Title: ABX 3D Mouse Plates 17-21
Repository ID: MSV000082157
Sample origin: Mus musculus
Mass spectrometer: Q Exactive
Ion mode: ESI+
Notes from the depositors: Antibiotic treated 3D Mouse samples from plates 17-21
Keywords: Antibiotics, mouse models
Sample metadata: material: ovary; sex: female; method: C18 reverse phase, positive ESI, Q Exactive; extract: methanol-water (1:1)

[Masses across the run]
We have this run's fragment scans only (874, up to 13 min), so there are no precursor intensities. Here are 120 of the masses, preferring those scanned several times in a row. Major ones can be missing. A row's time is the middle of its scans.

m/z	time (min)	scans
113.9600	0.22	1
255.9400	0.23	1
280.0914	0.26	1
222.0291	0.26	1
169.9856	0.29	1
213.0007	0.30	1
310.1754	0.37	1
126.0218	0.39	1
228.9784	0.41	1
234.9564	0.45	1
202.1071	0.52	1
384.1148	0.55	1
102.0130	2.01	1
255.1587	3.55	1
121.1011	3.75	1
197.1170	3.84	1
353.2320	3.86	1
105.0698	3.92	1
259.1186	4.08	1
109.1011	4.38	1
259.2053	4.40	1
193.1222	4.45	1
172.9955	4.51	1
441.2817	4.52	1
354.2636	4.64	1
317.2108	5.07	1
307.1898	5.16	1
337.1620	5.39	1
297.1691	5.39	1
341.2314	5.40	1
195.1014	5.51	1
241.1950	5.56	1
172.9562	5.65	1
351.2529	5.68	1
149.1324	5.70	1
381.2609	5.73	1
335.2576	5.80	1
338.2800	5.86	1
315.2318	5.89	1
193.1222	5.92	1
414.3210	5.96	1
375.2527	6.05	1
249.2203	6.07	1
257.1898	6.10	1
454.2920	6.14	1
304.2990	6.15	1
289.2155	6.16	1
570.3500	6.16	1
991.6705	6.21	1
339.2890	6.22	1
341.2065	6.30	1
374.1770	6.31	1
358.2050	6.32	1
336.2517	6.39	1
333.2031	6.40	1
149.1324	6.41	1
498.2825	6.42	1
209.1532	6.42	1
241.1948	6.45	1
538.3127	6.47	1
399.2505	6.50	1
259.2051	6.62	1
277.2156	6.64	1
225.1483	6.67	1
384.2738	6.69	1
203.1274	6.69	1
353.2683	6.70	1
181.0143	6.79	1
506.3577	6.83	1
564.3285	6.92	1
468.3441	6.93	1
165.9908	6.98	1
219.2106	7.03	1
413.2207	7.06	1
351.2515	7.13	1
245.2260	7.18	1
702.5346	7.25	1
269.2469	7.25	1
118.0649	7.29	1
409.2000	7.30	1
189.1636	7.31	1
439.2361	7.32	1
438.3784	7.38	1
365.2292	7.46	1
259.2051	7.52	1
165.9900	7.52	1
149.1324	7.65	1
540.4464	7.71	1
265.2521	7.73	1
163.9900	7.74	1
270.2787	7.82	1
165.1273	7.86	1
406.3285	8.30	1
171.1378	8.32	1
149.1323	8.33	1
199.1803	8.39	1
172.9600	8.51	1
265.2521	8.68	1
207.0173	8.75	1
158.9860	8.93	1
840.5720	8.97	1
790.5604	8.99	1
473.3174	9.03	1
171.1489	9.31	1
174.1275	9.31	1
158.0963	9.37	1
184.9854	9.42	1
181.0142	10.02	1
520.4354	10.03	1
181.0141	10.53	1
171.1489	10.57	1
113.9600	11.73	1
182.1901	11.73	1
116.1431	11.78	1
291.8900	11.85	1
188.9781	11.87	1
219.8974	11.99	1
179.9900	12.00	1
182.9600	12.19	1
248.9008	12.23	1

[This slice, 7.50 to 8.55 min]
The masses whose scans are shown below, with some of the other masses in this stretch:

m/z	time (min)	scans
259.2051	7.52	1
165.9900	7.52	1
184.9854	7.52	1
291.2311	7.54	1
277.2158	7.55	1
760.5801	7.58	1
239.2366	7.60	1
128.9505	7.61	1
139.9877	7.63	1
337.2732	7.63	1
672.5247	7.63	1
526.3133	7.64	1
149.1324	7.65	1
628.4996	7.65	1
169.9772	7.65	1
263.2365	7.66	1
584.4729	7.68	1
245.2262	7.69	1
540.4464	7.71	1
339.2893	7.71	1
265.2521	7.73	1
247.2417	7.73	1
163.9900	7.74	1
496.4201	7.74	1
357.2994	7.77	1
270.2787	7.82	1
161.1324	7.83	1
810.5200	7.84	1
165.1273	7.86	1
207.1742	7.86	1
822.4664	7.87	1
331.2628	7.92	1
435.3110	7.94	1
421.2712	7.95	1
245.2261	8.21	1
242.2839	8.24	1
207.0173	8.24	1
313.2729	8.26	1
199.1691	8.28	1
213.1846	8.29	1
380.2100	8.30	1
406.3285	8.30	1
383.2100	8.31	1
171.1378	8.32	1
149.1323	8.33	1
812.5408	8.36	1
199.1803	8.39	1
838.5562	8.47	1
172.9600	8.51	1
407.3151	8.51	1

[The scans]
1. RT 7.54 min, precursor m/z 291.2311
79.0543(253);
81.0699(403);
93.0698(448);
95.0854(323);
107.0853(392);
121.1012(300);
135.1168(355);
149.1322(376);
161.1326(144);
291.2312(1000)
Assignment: Ion formula C19H31O2+; adduct and structure open.
Fragment ions:
  79.0543: C6H7+
  81.0699: C6H9+
  93.0698: C7H9+ loss of C12H22O2
  95.0854: C7H11+ loss of C12H20O2
  107.0853: C8H11+ loss of C11H20O2
  121.1012: C9H13+ loss of C10H18O2
  135.1168: C10H15+ loss of C9H16O2
  149.1322: C11H17+ loss of C8H14O2
  161.1326: C12H17+ loss of C7H14O2
  291.2312: C19H31O2+ precursor

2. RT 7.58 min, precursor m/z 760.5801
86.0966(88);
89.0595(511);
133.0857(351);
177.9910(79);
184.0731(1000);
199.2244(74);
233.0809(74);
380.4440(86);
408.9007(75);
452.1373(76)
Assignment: By mass alone: 133.0857 C6H13O3+, 89.0595 C4H9O2+, 86.0966 C5H12N+. Often a marker: 133.0857 (polyethylene glycol unit), 89.0595 (polyethylene glycol unit); isomers are possible. No formula scored well. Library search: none.

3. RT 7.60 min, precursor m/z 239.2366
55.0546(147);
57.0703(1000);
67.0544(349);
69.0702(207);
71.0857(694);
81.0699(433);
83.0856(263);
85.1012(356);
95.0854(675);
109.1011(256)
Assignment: Ion formula C16H31O+; adduct and structure open.
Fragment ions:
  55.0546: C4H7+ loss of C12H24O
  57.0703: C4H9+ loss of C12H22O
  67.0544: C5H7+ loss of C11H24O
  69.0702: C5H9+ loss of C11H22O
  71.0857: C5H11+ loss of C11H20O
  81.0699: C6H9+ loss of C10H22O
  83.0856: C6H11+ loss of C10H20O
  85.1012: C6H13+ loss of C10H18O
  95.0854: C7H11+ loss of C9H20O
  109.1011: C8H13+ loss of C8H18O

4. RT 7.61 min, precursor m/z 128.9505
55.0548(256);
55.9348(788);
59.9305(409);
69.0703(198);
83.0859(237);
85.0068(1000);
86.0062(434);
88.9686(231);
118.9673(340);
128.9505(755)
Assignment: Reads as inorganic or metal-containing ion.

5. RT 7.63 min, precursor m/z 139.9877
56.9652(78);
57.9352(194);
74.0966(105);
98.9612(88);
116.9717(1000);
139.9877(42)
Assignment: Reads as inorganic or metal-containing ion. A better scan would help confirm this.

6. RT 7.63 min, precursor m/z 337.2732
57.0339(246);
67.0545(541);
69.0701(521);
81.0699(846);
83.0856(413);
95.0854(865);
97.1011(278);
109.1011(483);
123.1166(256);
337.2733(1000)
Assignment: Ion formula C21H37O3+; adduct and structure open.
Fragment ions:
  57.0339: C3H5O+
  67.0545: C5H7+
  69.0701: C5H9+
  81.0699: C6H9+
  83.0856: C6H11+
  95.0854: C7H11+
  97.1011: C7H13+
  109.1011: C8H13+
  123.1166: C9H15+
  337.2733: C21H37O3+ precursor

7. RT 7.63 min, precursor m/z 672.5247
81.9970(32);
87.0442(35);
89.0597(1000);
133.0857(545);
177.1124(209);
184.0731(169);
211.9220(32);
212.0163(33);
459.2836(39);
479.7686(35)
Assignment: Ion C34H74NO11+, likely [M+NH4]+ of C34H70O11; structure open.
Fragment ions:
  89.0597: C4H9O2+
  133.0857: C6H13O3+
  177.1124: C8H17O4+
Structure candidates for C34H70O11 [M+NH4]+, most likely first:
  CCCCCCCCCCCCCCOCCOCCOCCOCCOCCOCCOCCOCCOCCOCCO (0.28)
  CCCCCCCCCCCCC(C)OCCOCCOCCOCCOCCOCCOCCOCCOCCOCCO (in silico) (0.05)
  other (0.67)

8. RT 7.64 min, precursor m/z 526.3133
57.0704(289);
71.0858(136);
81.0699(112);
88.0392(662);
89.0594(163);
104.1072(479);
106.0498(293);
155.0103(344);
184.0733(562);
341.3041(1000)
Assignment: Tentatively the lipid LPS 18:0 (C24H48NO9P, [M+H]+).
Fragment ions:
  57.0704: C4H9+
  71.0858: C5H11+
  81.0699: C6H9+
  88.0392: C3H6NO2+
  89.0594: C4H9O2+
  104.1072: C5H14NO+
  106.0498: C3H8NO3+
  155.0103: C3H8O5P+
  184.0733: C5H15NO4P+
  341.3041: C21H41O3+ loss of C3H8NO6P

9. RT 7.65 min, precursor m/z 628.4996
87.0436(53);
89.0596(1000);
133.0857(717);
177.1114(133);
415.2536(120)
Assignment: [M+NH4]+ of C32H66O10; a weak lead is CCCCCCCCCCCCCCOCCOCCOCCOCCOCCOCCOCCOCCOCCO or something close to it. Likely class: Organooxygen compounds.
Fragment ions:
  87.0436: C4H7O2+
  89.0596: C4H9O2+
  133.0857: C6H13O3+
  177.1114: C8H17O4+
  415.2536: C18H39O10+

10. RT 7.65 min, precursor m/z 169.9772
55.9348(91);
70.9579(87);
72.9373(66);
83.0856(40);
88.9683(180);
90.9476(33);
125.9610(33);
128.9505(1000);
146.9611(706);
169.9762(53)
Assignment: Reads as inorganic or metal-containing ion.

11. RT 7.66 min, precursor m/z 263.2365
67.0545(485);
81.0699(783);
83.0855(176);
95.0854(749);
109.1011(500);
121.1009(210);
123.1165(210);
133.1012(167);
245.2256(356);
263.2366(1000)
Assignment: Ion formula C18H31O+; adduct and structure open. Likely class: Fatty Acyls.
Fragment ions:
  67.0545: C5H7+ loss of C13H24O
  81.0699: C6H9+ loss of C12H22O
  83.0855: C6H11+ loss of C12H20O
  95.0854: C7H11+ loss of C11H20O
  109.1011: C8H13+ loss of C10H18O
  121.1009: C9H13+ loss of C9H18O
  123.1165: C9H15+ loss of C9H16O
  133.1012: C10H13+ loss of C8H18O
  245.2256: C18H29+ loss of H2O
  263.2366: C18H31O+ precursor

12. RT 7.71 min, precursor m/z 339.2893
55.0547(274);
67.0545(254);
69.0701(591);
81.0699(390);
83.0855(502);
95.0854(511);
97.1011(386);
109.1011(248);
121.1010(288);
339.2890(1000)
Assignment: Ion formula C21H39O3+; adduct and structure open.
Fragment ions:
  55.0547: C4H7+
  67.0545: C5H7+
  69.0701: C5H9+
  81.0699: C6H9+
  83.0855: C6H11+
  95.0854: C7H11+
  97.1011: C7H13+
  109.1011: C8H13+
  121.1010: C9H13+
  339.2890: C21H39O3+ precursor

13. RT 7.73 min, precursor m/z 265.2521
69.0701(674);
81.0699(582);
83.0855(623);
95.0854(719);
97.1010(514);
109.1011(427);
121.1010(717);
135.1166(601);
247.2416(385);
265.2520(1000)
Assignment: Ion formula C18H33O+; adduct and structure open. Likely class: Fatty Acyls.
Fragment ions:
  69.0701: C5H9+ loss of C13H24O
  81.0699: C6H9+ loss of C12H24O
  83.0855: C6H11+ loss of C12H22O
  95.0854: C7H11+ loss of C11H22O
  97.1010: C7H13+ loss of C11H20O
  109.1011: C8H13+ loss of C10H20O
  121.1010: C9H13+ loss of C9H20O
  135.1166: C10H15+ loss of C8H18O
  247.2416: C18H31+ loss of H2O
  265.2520: C18H33O+ precursor

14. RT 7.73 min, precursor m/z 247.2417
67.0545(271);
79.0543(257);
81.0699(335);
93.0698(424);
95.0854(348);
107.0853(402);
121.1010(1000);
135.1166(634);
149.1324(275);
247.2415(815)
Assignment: Ion formula C18H31+; adduct and structure open.
Fragment ions:
  67.0545: C5H7+ loss of C13H24
  79.0543: C6H7+ loss of C12H24
  81.0699: C6H9+ loss of C12H22
  93.0698: C7H9+ loss of C11H22
  95.0854: C7H11+ loss of C11H20
  107.0853: C8H11+ loss of C10H20
  121.1010: C9H13+ loss of C9H18
  135.1166: C10H15+ loss of C8H16
  149.1324: C11H17+ loss of C7H14
  247.2415: C18H31+ precursor

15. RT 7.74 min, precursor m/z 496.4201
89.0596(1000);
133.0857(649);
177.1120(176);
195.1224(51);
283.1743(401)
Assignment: Ion C26H58NO7+, likely [M+NH4]+ of C26H54O7; structure open.
Fragment ions:
  195.1224: C8H19O5+
  283.1743: C12H27O7+

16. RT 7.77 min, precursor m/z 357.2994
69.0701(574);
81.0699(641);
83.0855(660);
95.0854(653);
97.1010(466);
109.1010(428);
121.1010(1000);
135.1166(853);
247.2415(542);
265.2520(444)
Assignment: Tentatively the lipid MG 18:1 (C21H40O4, [M+H]+).
Fragment ions:
  69.0701: C5H9+
  81.0699: C6H9+
  83.0855: C6H11+
  95.0854: C7H11+
  97.1010: C7H13+
  109.1010: C8H13+
  121.1010: C9H13+
  135.1166: C10H15+
  247.2415: C18H31+
  265.2520: C18H33O+ loss of C3H8O3

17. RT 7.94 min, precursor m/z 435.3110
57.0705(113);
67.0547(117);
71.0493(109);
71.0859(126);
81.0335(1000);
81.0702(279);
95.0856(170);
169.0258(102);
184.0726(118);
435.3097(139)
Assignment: By mass alone: 95.0856 C7H11+, 81.0702 C6H9+, 81.0335 C5H5O+, 71.0859 C5H11+, 71.0493 C4H7O+, 67.0547 C5H7+. Formula candidates: C26H43O5+ 0.43; C27H39N4O+ 0.12. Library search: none.

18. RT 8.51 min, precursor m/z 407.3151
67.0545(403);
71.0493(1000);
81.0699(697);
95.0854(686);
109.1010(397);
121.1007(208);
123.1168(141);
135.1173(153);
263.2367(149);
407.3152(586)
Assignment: Ion formula C25H43O4+; adduct and structure open.
Fragment ions:
  67.0545: C5H7+
  71.0493: C4H7O+
  81.0699: C6H9+
  95.0854: C7H11+
  109.1010: C8H13+
  121.1007: C9H13+
  123.1168: C9H15+
  135.1173: C10H15+
  263.2367: C18H31O+ loss of C7H12O3
  407.3152: C25H43O4+ precursor

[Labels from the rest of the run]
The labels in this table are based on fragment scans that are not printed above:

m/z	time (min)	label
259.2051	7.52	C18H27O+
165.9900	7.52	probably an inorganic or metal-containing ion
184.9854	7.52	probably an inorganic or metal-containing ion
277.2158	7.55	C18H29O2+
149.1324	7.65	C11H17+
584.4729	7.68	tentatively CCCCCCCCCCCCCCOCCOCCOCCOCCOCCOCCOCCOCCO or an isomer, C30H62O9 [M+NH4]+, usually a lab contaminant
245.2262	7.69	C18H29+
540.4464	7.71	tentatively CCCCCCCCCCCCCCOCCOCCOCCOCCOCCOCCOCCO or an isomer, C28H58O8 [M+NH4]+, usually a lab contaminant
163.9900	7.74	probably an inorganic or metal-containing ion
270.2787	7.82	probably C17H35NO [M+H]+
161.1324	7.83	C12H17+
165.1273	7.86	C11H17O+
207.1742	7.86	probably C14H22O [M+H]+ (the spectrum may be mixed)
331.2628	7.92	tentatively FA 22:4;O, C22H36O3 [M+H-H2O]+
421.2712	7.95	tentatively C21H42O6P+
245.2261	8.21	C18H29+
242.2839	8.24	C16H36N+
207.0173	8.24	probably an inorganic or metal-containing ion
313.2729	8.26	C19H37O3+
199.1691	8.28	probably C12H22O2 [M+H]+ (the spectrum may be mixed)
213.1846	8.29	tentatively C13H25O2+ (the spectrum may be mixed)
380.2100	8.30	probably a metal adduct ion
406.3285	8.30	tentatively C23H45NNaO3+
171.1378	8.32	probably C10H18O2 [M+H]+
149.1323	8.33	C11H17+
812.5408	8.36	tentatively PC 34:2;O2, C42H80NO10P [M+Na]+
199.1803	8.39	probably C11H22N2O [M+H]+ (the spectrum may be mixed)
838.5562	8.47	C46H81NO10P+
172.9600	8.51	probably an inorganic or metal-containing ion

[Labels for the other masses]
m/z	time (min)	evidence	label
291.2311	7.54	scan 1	C19H31O2+
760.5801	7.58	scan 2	unknown
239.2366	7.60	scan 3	C16H31O+
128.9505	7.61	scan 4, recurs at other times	probably an inorganic or metal-containing ion (perhaps background, or a peak's tail)
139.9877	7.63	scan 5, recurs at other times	probably an inorganic or metal-containing ion (perhaps background, or a peak's tail)
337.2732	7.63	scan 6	C21H37O3+
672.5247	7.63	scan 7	probably C34H70O11 [M+NH4]+, in a PEG-type series, so probably a contaminant
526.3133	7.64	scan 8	tentatively LPS 18:0, C24H48NO9P [M+H]+
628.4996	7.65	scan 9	tentatively CCCCCCCCCCCCCCOCCOCCOCCOCCOCCOCCOCCOCCOCCO or an isomer, C32H66O10 [M+NH4]+, usually a lab contaminant
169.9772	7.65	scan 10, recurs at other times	probably an inorganic or metal-containing ion (perhaps background, or a peak's tail)
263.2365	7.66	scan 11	C18H31O+
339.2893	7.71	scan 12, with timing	probably [M+H-H2O]+ of the molecule that gives 357.2994 (tentatively MG 18:1)
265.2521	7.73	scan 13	C18H33O+
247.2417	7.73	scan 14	C18H31+
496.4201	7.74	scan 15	probably C26H54O7 [M+NH4]+, in a PEG-type series, so probably a contaminant
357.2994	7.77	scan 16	tentatively MG 18:1, C21H40O4 [M+H]+
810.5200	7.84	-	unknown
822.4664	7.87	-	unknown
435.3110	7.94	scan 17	unknown
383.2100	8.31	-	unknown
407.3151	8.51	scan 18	C25H43O4+

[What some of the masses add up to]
- At 7.77 min, 2 masses probably come from one molecule, tentatively MG 18:1 (C21H40O4): 357.2994 [M+H]+ and 339.2893 [M+H-H2O]+.